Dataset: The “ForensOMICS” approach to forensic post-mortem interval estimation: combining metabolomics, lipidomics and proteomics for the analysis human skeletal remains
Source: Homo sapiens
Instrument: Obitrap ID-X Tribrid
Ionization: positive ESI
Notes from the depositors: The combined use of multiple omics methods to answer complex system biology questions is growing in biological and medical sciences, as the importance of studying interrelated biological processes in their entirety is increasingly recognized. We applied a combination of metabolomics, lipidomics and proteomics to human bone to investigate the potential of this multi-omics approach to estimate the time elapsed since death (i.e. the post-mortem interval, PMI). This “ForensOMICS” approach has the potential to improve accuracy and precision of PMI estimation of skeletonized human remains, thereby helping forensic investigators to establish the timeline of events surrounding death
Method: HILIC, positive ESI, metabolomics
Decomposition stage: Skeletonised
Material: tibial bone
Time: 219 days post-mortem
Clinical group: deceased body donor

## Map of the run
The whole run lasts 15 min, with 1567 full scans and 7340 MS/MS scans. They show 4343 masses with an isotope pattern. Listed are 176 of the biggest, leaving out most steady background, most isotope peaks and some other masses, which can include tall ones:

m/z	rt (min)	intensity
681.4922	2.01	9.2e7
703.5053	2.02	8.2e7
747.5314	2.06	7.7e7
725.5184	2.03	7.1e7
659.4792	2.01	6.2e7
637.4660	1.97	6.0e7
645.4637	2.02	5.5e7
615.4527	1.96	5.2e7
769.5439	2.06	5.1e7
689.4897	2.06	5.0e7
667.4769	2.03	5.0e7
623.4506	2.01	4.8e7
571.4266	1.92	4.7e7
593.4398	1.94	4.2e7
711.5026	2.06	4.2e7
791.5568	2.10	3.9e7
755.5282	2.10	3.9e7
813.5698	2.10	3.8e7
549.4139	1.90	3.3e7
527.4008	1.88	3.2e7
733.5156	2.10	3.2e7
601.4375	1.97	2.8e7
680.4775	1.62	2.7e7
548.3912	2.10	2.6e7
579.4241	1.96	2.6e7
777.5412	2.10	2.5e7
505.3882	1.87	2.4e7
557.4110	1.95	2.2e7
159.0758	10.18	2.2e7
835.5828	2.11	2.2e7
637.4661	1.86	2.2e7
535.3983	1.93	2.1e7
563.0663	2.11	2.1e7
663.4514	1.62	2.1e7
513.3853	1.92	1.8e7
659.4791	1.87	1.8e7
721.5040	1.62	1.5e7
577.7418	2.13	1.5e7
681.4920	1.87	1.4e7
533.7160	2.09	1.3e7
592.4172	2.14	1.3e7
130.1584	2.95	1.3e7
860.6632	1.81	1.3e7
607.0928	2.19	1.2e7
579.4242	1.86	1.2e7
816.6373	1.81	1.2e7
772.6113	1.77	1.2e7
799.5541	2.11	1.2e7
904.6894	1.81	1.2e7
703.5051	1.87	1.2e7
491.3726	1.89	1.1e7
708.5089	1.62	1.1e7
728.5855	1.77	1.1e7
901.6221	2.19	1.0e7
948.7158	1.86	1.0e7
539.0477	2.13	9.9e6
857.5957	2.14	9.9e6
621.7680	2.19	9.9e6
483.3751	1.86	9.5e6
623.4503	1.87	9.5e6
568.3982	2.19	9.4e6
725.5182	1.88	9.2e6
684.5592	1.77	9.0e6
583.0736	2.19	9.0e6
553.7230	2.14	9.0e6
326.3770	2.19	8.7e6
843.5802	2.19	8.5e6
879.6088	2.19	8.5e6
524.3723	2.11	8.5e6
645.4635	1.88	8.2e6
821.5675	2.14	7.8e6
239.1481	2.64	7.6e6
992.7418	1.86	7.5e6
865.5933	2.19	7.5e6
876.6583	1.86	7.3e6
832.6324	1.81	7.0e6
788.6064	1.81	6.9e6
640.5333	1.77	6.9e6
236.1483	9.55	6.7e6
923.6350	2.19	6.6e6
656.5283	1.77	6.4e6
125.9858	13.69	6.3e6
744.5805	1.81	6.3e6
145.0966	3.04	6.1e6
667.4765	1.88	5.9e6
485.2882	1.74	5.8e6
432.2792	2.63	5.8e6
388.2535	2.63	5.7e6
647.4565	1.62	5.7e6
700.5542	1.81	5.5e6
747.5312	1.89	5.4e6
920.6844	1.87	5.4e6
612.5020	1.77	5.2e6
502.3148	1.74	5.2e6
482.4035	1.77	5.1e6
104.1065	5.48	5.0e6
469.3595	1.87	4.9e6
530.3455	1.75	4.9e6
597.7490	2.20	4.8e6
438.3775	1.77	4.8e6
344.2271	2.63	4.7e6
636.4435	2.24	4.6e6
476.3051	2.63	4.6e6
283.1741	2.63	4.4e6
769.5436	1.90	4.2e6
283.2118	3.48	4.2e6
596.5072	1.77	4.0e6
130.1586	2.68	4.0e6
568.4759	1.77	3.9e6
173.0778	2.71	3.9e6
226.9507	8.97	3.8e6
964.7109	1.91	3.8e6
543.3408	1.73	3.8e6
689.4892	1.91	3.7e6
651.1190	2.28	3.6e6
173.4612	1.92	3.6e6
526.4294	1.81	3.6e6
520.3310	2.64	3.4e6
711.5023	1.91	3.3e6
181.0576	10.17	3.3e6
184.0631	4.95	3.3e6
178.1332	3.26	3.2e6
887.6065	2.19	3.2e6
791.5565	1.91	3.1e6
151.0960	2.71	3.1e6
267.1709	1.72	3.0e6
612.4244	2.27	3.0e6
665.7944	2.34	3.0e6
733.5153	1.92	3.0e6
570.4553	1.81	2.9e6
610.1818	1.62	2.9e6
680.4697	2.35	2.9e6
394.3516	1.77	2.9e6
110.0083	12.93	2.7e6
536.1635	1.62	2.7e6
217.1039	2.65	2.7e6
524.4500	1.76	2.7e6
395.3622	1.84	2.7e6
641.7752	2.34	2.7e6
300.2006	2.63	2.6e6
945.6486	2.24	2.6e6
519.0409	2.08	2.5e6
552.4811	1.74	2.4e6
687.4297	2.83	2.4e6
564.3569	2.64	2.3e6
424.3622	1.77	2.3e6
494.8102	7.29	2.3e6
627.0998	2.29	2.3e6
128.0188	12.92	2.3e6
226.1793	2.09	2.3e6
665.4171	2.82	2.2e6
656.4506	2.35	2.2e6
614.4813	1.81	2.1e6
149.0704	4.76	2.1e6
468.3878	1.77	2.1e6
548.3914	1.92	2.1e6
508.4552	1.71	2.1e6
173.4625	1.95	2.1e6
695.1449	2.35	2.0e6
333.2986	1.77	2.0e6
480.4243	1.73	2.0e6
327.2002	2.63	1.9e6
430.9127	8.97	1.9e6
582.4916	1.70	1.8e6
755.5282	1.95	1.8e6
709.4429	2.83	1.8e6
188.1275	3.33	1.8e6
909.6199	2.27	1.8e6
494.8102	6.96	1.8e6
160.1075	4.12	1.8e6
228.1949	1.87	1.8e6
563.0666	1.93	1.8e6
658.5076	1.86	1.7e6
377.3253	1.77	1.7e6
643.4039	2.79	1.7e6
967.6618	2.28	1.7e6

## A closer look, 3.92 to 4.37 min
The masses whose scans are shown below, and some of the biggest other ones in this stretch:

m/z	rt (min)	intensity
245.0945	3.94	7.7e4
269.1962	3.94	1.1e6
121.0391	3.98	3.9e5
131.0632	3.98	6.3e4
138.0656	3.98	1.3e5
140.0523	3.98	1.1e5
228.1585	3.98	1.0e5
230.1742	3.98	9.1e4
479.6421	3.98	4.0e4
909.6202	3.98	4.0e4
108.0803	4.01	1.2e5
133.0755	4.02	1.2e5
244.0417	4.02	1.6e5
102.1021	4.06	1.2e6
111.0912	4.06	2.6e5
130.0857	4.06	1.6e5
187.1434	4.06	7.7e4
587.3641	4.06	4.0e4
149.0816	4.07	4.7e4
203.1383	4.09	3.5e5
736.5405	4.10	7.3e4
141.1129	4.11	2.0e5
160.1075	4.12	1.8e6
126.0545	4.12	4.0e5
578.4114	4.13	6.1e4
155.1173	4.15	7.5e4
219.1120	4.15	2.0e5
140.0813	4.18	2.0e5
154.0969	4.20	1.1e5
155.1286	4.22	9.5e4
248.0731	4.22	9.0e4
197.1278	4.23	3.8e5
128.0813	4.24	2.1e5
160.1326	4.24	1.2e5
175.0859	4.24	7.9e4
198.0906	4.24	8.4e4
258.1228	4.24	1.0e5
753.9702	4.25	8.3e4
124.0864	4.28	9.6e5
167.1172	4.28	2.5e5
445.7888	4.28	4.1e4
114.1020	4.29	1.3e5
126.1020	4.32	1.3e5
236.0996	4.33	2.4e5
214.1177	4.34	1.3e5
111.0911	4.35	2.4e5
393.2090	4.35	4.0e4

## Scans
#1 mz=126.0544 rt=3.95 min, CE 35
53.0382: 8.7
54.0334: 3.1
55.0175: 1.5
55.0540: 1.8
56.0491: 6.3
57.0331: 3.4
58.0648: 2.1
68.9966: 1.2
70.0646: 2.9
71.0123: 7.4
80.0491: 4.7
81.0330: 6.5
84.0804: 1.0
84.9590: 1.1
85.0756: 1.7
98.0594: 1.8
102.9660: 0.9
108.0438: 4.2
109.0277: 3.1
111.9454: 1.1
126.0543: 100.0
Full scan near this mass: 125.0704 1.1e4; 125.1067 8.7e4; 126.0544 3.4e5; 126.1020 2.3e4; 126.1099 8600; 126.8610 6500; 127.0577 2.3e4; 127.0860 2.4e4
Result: C6H8NO2+; most likely C6H7NO2 as [M+H]+. No structure assigned.
Annotated peaks:
  126.0543 precursor
  109.0277 C6H5O2+ (loss of NH3)
  108.0438 C6H6NO+ (loss of H2O)
  98.0594 C5H8NO+ (loss of CO)
  81.0330 C5H5O+ (loss of CH3NO)
  80.0491 C5H6N+ (loss of CH2O2)
  71.0123 C3H3O2+ (loss of C3H5N)
  70.0646 C4H8N+ (loss of C2O2)
  68.9966 C3HO2+ (loss of C3H7N)
  57.0331 C3H5O+ (loss of C3H3NO)
  56.0491 C3H6N+ (loss of C3H2O2)
  55.0540 C4H7+ (loss of C2HNO2)
  55.0175 C3H3O+ (loss of C3H5NO)
  54.0334 C3H4N+ (loss of C3H4O2)
  53.0382 C4H5+ (loss of C2H3NO2)
Ranked candidates for C6H7NO2 [M+H]+:
  2-methyl-4H-1,4-oxazepin-5-one, CC1=CNC(=O)C=CO1 0.06
  Cc1occc(=O)c1N (in silico) 0.04
  Cc1c(N)occc1=O (in silico) 0.03
  something else 0.87

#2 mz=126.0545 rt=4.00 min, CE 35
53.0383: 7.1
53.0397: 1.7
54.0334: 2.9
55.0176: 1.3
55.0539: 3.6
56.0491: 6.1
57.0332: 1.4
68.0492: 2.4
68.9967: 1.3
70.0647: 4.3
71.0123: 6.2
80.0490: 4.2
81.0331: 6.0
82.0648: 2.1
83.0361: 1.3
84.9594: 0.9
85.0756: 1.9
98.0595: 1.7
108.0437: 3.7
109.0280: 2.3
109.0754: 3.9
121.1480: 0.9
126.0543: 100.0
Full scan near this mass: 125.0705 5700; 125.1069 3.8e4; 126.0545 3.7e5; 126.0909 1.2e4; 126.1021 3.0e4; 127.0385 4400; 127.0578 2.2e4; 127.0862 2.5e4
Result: C6H8NO2+; most likely C6H7NO2 as [M+H]+. No structure assigned.
Annotated peaks:
  126.0543 precursor
  109.0280 C6H5O2+ (loss of NH3)
  108.0437 C6H6NO+ (loss of H2O)
  98.0595 C5H8NO+ (loss of CO)
  82.0648 C5H8N+ (loss of CO2)
  81.0331 C5H5O+ (loss of CH3NO)
  80.0490 C5H6N+ (loss of CH2O2)
  71.0123 C3H3O2+ (loss of C3H5N)
  70.0647 C4H8N+ (loss of C2O2)
  68.9967 C3HO2+ (loss of C3H7N)
  68.0492 C4H6N+ (loss of C2H2O2)
  57.0332 C3H5O+ (loss of C3H3NO)
  56.0491 C3H6N+ (loss of C3H2O2)
  55.0539 C4H7+ (loss of C2HNO2)
  55.0176 C3H3O+ (loss of C3H5NO)
  54.0334 C3H4N+ (loss of C3H4O2)
  53.0383 C4H5+ (loss of C2H3NO2)
Ranked candidates for C6H7NO2 [M+H]+:
  2-methyl-4H-1,4-oxazepin-5-one, CC1=CNC(=O)C=CO1 0.06
  Cc1occc(=O)c1N (in silico) 0.04
  Cc1c(N)occc1=O (in silico) 0.03
  something else 0.87

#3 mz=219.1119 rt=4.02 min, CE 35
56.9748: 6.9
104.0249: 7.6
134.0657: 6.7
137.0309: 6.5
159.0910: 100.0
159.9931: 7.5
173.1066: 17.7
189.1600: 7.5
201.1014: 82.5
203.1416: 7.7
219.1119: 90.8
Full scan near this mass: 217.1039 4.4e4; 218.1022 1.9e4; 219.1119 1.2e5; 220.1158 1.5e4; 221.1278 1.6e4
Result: [M+H]+ of C12H14N2O2; best candidate, uncertain: N-Acetylserotonin, CC(=O)NCCc1c[nH]c2ccc(O)cc12.
Annotated peaks:
  219.1119 precursor
  201.1014 C12H13N2O+ (loss of H2O)
  173.1066 C11H13N2+ (loss of CH2O2)
  159.0910 C10H11N2+ (loss of C2H4O2)
Ranked candidates for C12H14N2O2 [M+H]+:
  N-Acetylserotonin, CC(=O)NCCc1c[nH]c2ccc(O)cc12 0.53
  something else 0.47

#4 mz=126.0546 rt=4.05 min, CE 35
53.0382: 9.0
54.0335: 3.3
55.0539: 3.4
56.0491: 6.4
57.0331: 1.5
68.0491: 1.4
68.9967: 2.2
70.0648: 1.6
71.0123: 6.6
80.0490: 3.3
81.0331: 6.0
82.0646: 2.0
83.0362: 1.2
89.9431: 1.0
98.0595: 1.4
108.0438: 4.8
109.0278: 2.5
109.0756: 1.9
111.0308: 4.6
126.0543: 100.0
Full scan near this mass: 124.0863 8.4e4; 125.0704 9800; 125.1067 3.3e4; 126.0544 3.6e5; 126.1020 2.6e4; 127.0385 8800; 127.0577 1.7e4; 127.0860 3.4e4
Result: Composition C6H8NO2+; not identified further.
Annotated peaks:
  126.0543 precursor
  111.0308 C5H5NO2+•
  109.0278 C6H5O2+ (loss of NH3)
  108.0438 C6H6NO+ (loss of H2O)
  98.0595 C5H8NO+ (loss of CO)
  82.0646 C5H8N+ (loss of CO2)
  81.0331 C5H5O+ (loss of CH3NO)
  80.0490 C5H6N+ (loss of CH2O2)
  71.0123 C3H3O2+ (loss of C3H5N)
  70.0648 C4H8N+ (loss of C2O2)
  68.9967 C3HO2+ (loss of C3H7N)
  68.0491 C4H6N+ (loss of C2H2O2)
  57.0331 C3H5O+ (loss of C3H3NO)
  56.0491 C3H6N+ (loss of C3H2O2)
  55.0539 C4H7+ (loss of C2HNO2)
  54.0335 C3H4N+ (loss of C3H4O2)
  53.0382 C4H5+ (loss of C2H3NO2)

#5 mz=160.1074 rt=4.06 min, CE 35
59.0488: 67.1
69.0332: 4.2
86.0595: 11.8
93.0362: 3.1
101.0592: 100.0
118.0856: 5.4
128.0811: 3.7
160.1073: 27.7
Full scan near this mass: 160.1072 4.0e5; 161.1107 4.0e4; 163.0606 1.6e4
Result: C6H14N3O2+; most likely C6H13N3O2 as [M+H]+. No structure assigned. Class: Carboxylic acids and derivatives.
Annotated peaks:
  160.1073 precursor
  118.0856 C5H12NO2+ (loss of CH2N2)
  101.0592 C5H9O2+ (loss of CH5N3)
  86.0595 C4H8NO+ (loss of C2H6N2O)
  69.0332 C4H5O+ (loss of C2H9N3O)
  59.0488 C3H7O+
Ranked candidates for C6H13N3O2 [M+H]+:
  Guanidinobutyric acid methyl ester, COC(=O)CCCNC(=N)N 0.49
  something else 0.51

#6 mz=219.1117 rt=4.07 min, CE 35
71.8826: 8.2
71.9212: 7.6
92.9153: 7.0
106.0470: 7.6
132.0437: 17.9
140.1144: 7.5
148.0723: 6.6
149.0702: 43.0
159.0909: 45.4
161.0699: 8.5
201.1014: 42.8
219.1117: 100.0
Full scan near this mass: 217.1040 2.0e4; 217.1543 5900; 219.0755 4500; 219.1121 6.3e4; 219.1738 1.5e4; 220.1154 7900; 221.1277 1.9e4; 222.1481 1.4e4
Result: C12H15N2O2+; most likely C12H14N2O2 as [M+H]+. No structure assigned.
Annotated peaks:
  219.1117 precursor
  201.1014 C12H13N2O+ (loss of H2O)
  161.0699 C9H9N2O+ (loss of C3H6O)
  159.0909 C10H11N2+ (loss of C2H4O2)
  149.0702 C8H9N2O+ (loss of C4H6O)
  132.0437 C8H6NO+ (loss of C4H9NO)

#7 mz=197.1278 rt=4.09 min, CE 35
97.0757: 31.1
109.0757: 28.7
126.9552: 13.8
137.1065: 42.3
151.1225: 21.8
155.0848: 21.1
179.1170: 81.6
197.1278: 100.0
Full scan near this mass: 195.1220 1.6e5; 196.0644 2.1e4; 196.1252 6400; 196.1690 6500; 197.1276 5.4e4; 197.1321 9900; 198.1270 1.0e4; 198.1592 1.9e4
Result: C10H17N2O2+; most likely C10H16N2O2 as [M+H]+. No structure assigned.
Annotated peaks:
  197.1278 precursor
  179.1170 C10H15N2O+ (loss of H2O)
  151.1225 C9H15N2+ (loss of CH2O2)
  137.1065 C8H13N2+ (loss of C2H4O2)
  109.0757 C6H9N2+ (loss of C4H8O2)
  97.0757 C5H9N2+

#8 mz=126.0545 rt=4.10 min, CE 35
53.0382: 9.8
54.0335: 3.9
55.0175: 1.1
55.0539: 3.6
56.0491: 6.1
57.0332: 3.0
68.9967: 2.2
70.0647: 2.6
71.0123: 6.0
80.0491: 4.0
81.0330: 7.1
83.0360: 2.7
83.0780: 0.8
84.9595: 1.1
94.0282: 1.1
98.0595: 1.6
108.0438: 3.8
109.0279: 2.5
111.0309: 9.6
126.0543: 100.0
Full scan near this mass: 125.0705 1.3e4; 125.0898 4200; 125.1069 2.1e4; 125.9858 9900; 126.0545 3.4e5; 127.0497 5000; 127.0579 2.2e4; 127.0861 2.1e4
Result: Composition C6H8NO2+; not identified further.
Annotated peaks:
  126.0543 precursor
  111.0309 C5H5NO2+•
  109.0279 C6H5O2+ (loss of NH3)
  108.0438 C6H6NO+ (loss of H2O)
  98.0595 C5H8NO+ (loss of CO)
  94.0282 C5H4NO+ (loss of CH4O)
  81.0330 C5H5O+ (loss of CH3NO)
  80.0491 C5H6N+ (loss of CH2O2)
  71.0123 C3H3O2+ (loss of C3H5N)
  70.0647 C4H8N+ (loss of C2O2)
  68.9967 C3HO2+ (loss of C3H7N)
  57.0332 C3H5O+ (loss of C3H3NO)
  56.0491 C3H6N+ (loss of C3H2O2)
  55.0539 C4H7+ (loss of C2HNO2)
  55.0175 C3H3O+ (loss of C3H5NO)
  54.0335 C3H4N+ (loss of C3H4O2)
  53.0382 C4H5+ (loss of C2H3NO2)

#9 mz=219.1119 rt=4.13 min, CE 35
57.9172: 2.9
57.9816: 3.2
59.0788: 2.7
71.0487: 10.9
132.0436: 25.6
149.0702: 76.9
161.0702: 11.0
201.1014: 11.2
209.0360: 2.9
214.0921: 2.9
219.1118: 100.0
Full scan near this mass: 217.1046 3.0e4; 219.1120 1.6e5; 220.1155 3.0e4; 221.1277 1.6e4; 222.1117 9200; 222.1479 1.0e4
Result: C12H15N2O2+; most likely C12H14N2O2 as [M+H]+. No structure assigned.
Annotated peaks:
  219.1118 precursor
  201.1014 C12H13N2O+ (loss of H2O)
  161.0702 C9H9N2O+ (loss of C3H6O)
  149.0702 C8H9N2O+ (loss of C4H6O)
  132.0436 C8H6NO+ (loss of C4H9NO)
  71.0487 C4H7O+

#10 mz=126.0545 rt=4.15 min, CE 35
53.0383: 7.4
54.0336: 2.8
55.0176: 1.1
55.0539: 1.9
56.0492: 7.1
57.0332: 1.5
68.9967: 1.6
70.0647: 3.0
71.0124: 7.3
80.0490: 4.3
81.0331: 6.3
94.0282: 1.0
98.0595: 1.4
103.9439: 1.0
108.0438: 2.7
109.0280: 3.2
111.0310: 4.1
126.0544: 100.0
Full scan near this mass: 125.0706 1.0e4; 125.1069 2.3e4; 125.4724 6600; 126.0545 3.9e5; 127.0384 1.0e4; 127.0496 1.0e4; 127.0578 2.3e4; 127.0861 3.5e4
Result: Composition C6H8NO2+; not identified further.
Annotated peaks:
  126.0544 precursor
  111.0310 C5H5NO2+•
  109.0280 C6H5O2+ (loss of NH3)
  108.0438 C6H6NO+ (loss of H2O)
  98.0595 C5H8NO+ (loss of CO)
  94.0282 C5H4NO+ (loss of CH4O)
  81.0331 C5H5O+ (loss of CH3NO)
  80.0490 C5H6N+ (loss of CH2O2)
  71.0124 C3H3O2+ (loss of C3H5N)
  70.0647 C4H8N+ (loss of C2O2)
  68.9967 C3HO2+ (loss of C3H7N)
  57.0332 C3H5O+ (loss of C3H3NO)
  56.0492 C3H6N+ (loss of C3H2O2)
  55.0539 C4H7+ (loss of C2HNO2)
  55.0176 C3H3O+ (loss of C3H5NO)
  54.0336 C3H4N+ (loss of C3H4O2)
  53.0383 C4H5+ (loss of C2H3NO2)

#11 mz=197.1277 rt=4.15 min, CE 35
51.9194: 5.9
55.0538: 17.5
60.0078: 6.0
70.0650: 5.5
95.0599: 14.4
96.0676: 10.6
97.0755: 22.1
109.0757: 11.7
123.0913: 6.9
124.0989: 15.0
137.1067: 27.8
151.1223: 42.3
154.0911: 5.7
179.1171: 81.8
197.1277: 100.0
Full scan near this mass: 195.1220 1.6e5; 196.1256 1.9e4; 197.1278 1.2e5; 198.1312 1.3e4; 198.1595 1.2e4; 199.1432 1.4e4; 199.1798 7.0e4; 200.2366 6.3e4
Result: C10H17N2O2+; most likely C10H16N2O2 as [M+H]+. No structure assigned.
Annotated peaks:
  197.1277 precursor
  179.1171 C10H15N2O+ (loss of H2O)
  151.1223 C9H15N2+ (loss of CH2O2)
  137.1067 C8H13N2+ (loss of C2H4O2)
  123.0913 C7H11N2+ (loss of C3H6O2)
  109.0757 C6H9N2+ (loss of C4H8O2)
  97.0755 C5H9N2+
  95.0599 C5H7N2+
  70.0650 C4H8N+
  60.0078 CH2NO2+
  55.0538 C4H7+

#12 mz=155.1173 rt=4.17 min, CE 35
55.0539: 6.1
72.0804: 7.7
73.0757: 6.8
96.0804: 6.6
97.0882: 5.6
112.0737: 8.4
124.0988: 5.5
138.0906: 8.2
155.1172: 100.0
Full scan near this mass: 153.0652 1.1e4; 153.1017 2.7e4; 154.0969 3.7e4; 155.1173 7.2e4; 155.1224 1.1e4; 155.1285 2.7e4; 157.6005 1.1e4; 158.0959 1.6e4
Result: C8H15N2O+; most likely C8H14N2O as [M+H]+. No structure assigned.
Annotated peaks:
  155.1172 precursor
  138.0906 C8H12NO+ (loss of NH3)
  96.0804 C6H10N+ (loss of C2H5NO)
  73.0757 C3H9N2+ (loss of C5H6O)
  72.0804 C4H10N+ (loss of C4H5NO)
  55.0539 C4H7+
Ranked candidates for C8H14N2O [M+H]+:
  Milameline, CON=CC1=CCCN(C)C1 0.19
  C#CCC(=O)NCCCCN (in silico) 0.14
  2-(3,4-dihydro-2H-pyran-2-yl)imidazolidine, C1=COC(C2NCCN2)CC1 0.06
  something else 0.61

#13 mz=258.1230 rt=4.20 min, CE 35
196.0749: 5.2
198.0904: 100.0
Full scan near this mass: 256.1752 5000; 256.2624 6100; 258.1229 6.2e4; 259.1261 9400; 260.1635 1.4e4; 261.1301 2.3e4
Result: Ion formula probably C14H16N3O2+.
Annotated peaks:
  198.0904 C13H12NO+ (loss of CH4N2O)
  196.0749 C13H10NO+ (loss of CH6N2O)

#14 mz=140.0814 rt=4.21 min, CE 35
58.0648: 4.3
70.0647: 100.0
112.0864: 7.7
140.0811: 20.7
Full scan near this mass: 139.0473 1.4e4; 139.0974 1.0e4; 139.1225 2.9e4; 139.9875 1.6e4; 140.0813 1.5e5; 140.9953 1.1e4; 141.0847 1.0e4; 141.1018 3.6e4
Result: C6H10N3O+; most likely C6H9N3O as [M+H]+. No structure assigned.
Annotated peaks:
  140.0811 precursor
  112.0864 C5H10N3+ (loss of CO)
  70.0647 C4H8N+ (loss of C2H2N2O)
  58.0648 C3H8N+ (loss of C3H2N2O)

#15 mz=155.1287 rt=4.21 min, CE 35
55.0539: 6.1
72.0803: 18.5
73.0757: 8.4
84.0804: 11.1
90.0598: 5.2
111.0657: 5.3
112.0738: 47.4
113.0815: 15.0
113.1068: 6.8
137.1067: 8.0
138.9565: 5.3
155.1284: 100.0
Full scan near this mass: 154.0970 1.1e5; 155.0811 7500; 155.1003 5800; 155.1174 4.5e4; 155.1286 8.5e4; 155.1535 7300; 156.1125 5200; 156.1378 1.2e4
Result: C7H15N4+; most likely C7H14N4 as [M+H]+. No structure assigned. Class: Azoles.
Annotated peaks:
  155.1284 precursor
  113.1068 C6H13N2+ (loss of CH2N2)
  113.0815 C4H9N4+ (loss of C3H6)
  111.0657 C4H7N4+ (loss of C3H8)
  84.0804 C5H10N+ (loss of C2H5N3)
  73.0757 C3H9N2+ (loss of C4H6N2)
  72.0803 C4H10N+ (loss of C3H5N3)
  55.0539 C4H7+

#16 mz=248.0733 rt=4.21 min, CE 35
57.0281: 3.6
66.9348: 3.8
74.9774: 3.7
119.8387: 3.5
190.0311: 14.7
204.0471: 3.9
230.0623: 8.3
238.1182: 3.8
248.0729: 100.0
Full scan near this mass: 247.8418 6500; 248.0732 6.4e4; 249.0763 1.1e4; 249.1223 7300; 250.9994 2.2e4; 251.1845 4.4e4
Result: Ion formula probably C13H14NO2S+. This scan alone may not settle the call.
Annotated peaks:
  248.0729 precursor
  230.0623 C13H12NOS+ (loss of H2O)
  204.0471 C11H10NOS+ (loss of C2H4O)
  190.0311 C10H8NOS+ (loss of C3H6O)

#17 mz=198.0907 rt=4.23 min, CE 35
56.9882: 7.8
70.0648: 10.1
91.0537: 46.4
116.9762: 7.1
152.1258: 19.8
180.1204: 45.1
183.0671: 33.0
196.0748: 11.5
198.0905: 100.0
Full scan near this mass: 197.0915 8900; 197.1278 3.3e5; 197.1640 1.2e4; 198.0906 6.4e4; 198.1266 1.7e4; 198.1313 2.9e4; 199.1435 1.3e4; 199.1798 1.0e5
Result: Elutes with scan 13, which has this ion among its fragments, so it may be a piece formed before the scan. Going by this scan only: Ion formula probably C13H12NO+.

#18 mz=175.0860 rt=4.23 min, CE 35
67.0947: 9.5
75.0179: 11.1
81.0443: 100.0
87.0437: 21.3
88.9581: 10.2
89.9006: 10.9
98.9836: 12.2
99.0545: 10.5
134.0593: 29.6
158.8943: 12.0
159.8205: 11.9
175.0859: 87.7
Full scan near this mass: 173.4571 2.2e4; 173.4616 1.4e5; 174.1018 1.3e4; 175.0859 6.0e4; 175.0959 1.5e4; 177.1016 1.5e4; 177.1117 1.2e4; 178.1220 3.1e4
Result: C10H11N2O+; most likely C10H10N2O as [M+H]+. No structure assigned. This scan alone may not settle the call.
Annotated peaks:
  175.0859 precursor
  134.0593 C8H8NO+ (loss of C2H3N)
  99.0545 C4H7N2O+ (loss of C6H4)
  81.0443 C4H5N2+ (loss of C6H6O)

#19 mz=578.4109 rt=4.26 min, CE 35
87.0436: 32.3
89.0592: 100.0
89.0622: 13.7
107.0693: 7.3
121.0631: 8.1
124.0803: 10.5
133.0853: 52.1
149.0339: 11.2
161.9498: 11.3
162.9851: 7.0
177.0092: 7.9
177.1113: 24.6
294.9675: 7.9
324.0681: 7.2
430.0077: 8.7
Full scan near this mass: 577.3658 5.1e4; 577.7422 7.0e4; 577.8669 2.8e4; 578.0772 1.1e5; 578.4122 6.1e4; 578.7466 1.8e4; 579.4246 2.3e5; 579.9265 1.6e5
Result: Unassigned. The spectrum may be mixed.

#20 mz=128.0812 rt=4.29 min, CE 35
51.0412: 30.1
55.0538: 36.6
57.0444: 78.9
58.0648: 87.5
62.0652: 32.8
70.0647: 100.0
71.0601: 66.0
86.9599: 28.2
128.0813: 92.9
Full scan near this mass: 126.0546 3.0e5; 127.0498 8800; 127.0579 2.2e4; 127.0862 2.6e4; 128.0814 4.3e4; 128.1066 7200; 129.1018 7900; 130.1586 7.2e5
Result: Ion formula probably C5H10N3O+.
Annotated peaks:
  128.0813 precursor
  71.0601 C3H7N2+ (loss of C2H3NO)
  70.0647 C4H8N+ (loss of CH2N2O)
  58.0648 C3H8N+ (loss of C2H2N2O)
  57.0444 C2H5N2+ (loss of C3H5NO)
  55.0538 C4H7+ (loss of CH3N3O)

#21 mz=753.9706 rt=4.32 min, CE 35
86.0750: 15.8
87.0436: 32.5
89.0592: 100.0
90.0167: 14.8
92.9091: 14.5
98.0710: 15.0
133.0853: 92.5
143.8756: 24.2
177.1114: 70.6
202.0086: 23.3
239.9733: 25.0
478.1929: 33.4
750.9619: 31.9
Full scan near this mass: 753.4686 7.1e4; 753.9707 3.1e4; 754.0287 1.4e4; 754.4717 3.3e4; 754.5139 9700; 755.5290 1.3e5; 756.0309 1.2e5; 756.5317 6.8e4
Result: Unknown. The spectrum may be mixed.

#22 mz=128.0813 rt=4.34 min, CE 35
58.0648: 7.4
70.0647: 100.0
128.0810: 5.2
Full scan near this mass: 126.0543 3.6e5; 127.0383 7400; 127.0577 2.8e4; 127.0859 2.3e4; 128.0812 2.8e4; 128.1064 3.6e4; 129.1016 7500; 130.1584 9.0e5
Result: C5H10N3O+; most likely C5H9N3O as [M+H]+. No structure assigned. The spectrum may be mixed.
Annotated peaks:
  128.0810 precursor
  70.0647 C4H8N+ (loss of CH2N2O)
  58.0648 C3H8N+ (loss of C2H2N2O)
Ranked candidates for C5H9N3O [M+H]+:
  2-imino-1,5-dimethylimidazolidin-4-one, CC1C(=O)NC(=N)N1C 0.15
  something else 0.85

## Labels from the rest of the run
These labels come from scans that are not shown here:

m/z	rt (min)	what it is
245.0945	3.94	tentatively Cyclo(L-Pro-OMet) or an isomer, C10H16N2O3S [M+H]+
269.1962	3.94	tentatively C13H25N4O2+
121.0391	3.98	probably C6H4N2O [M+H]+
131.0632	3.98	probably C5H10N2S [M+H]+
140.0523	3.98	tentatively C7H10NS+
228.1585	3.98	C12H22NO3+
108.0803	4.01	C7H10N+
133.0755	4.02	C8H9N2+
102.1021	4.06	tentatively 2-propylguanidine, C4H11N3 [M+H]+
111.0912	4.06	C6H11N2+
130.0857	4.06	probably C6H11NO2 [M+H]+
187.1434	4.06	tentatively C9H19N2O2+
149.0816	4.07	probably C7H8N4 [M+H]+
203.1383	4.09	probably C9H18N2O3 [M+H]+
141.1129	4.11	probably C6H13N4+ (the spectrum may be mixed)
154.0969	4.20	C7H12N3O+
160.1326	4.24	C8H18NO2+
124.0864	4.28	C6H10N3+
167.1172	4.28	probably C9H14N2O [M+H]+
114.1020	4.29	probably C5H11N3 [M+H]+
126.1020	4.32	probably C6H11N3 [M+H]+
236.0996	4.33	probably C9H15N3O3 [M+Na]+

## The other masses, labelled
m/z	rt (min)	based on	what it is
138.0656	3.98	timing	probably [M+NH4]+ of the molecule that gives 121.0391 (C6H4N2O)
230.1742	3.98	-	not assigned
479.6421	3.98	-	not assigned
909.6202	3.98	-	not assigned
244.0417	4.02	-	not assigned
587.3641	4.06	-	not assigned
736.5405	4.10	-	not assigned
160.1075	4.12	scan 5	probably C6H13N3O2 [M+H]+
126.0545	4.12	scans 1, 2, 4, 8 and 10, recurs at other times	probably C6H7NO2 [M+H]+ (perhaps background, or a peak's tail)
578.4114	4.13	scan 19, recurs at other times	not assigned (perhaps background, or a peak's tail)
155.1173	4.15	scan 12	probably C8H14N2O [M+H]+
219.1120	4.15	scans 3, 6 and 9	tentatively N-Acetylserotonin, C12H14N2O2 [M+H]+
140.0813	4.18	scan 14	probably C6H9N3O [M+H]+
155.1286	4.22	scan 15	probably C7H14N4 [M+H]+
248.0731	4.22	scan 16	tentatively C13H14NO2S+
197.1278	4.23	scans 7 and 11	probably C10H16N2O2 [M+H]+
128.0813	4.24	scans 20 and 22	probably C5H9N3O [M+H]+ (the spectrum may be mixed)
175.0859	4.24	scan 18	probably C10H10N2O [M+H]+
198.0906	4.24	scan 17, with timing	C13H12NO+, probably an in-source fragment of the molecule that gives 258.1228 (tentatively C14H16N3O2+)
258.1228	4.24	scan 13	tentatively C14H16N3O2+
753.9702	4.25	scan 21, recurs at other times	not assigned (perhaps background, or a peak's tail)
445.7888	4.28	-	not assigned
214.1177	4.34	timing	probably [M+H]+ of the molecule that gives 236.0996 (C9H15N3O3)
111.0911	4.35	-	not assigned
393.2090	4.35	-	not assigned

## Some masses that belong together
- At 3.98 min, 2 masses probably come from one molecule, C6H4N2O: 121.0391 [M+H]+ and 138.0656 [M+NH4]+.
- At 4.33 min, 2 masses probably come from one molecule, C9H15N3O3: 236.0996 [M+Na]+ and 214.1177 [M+H]+.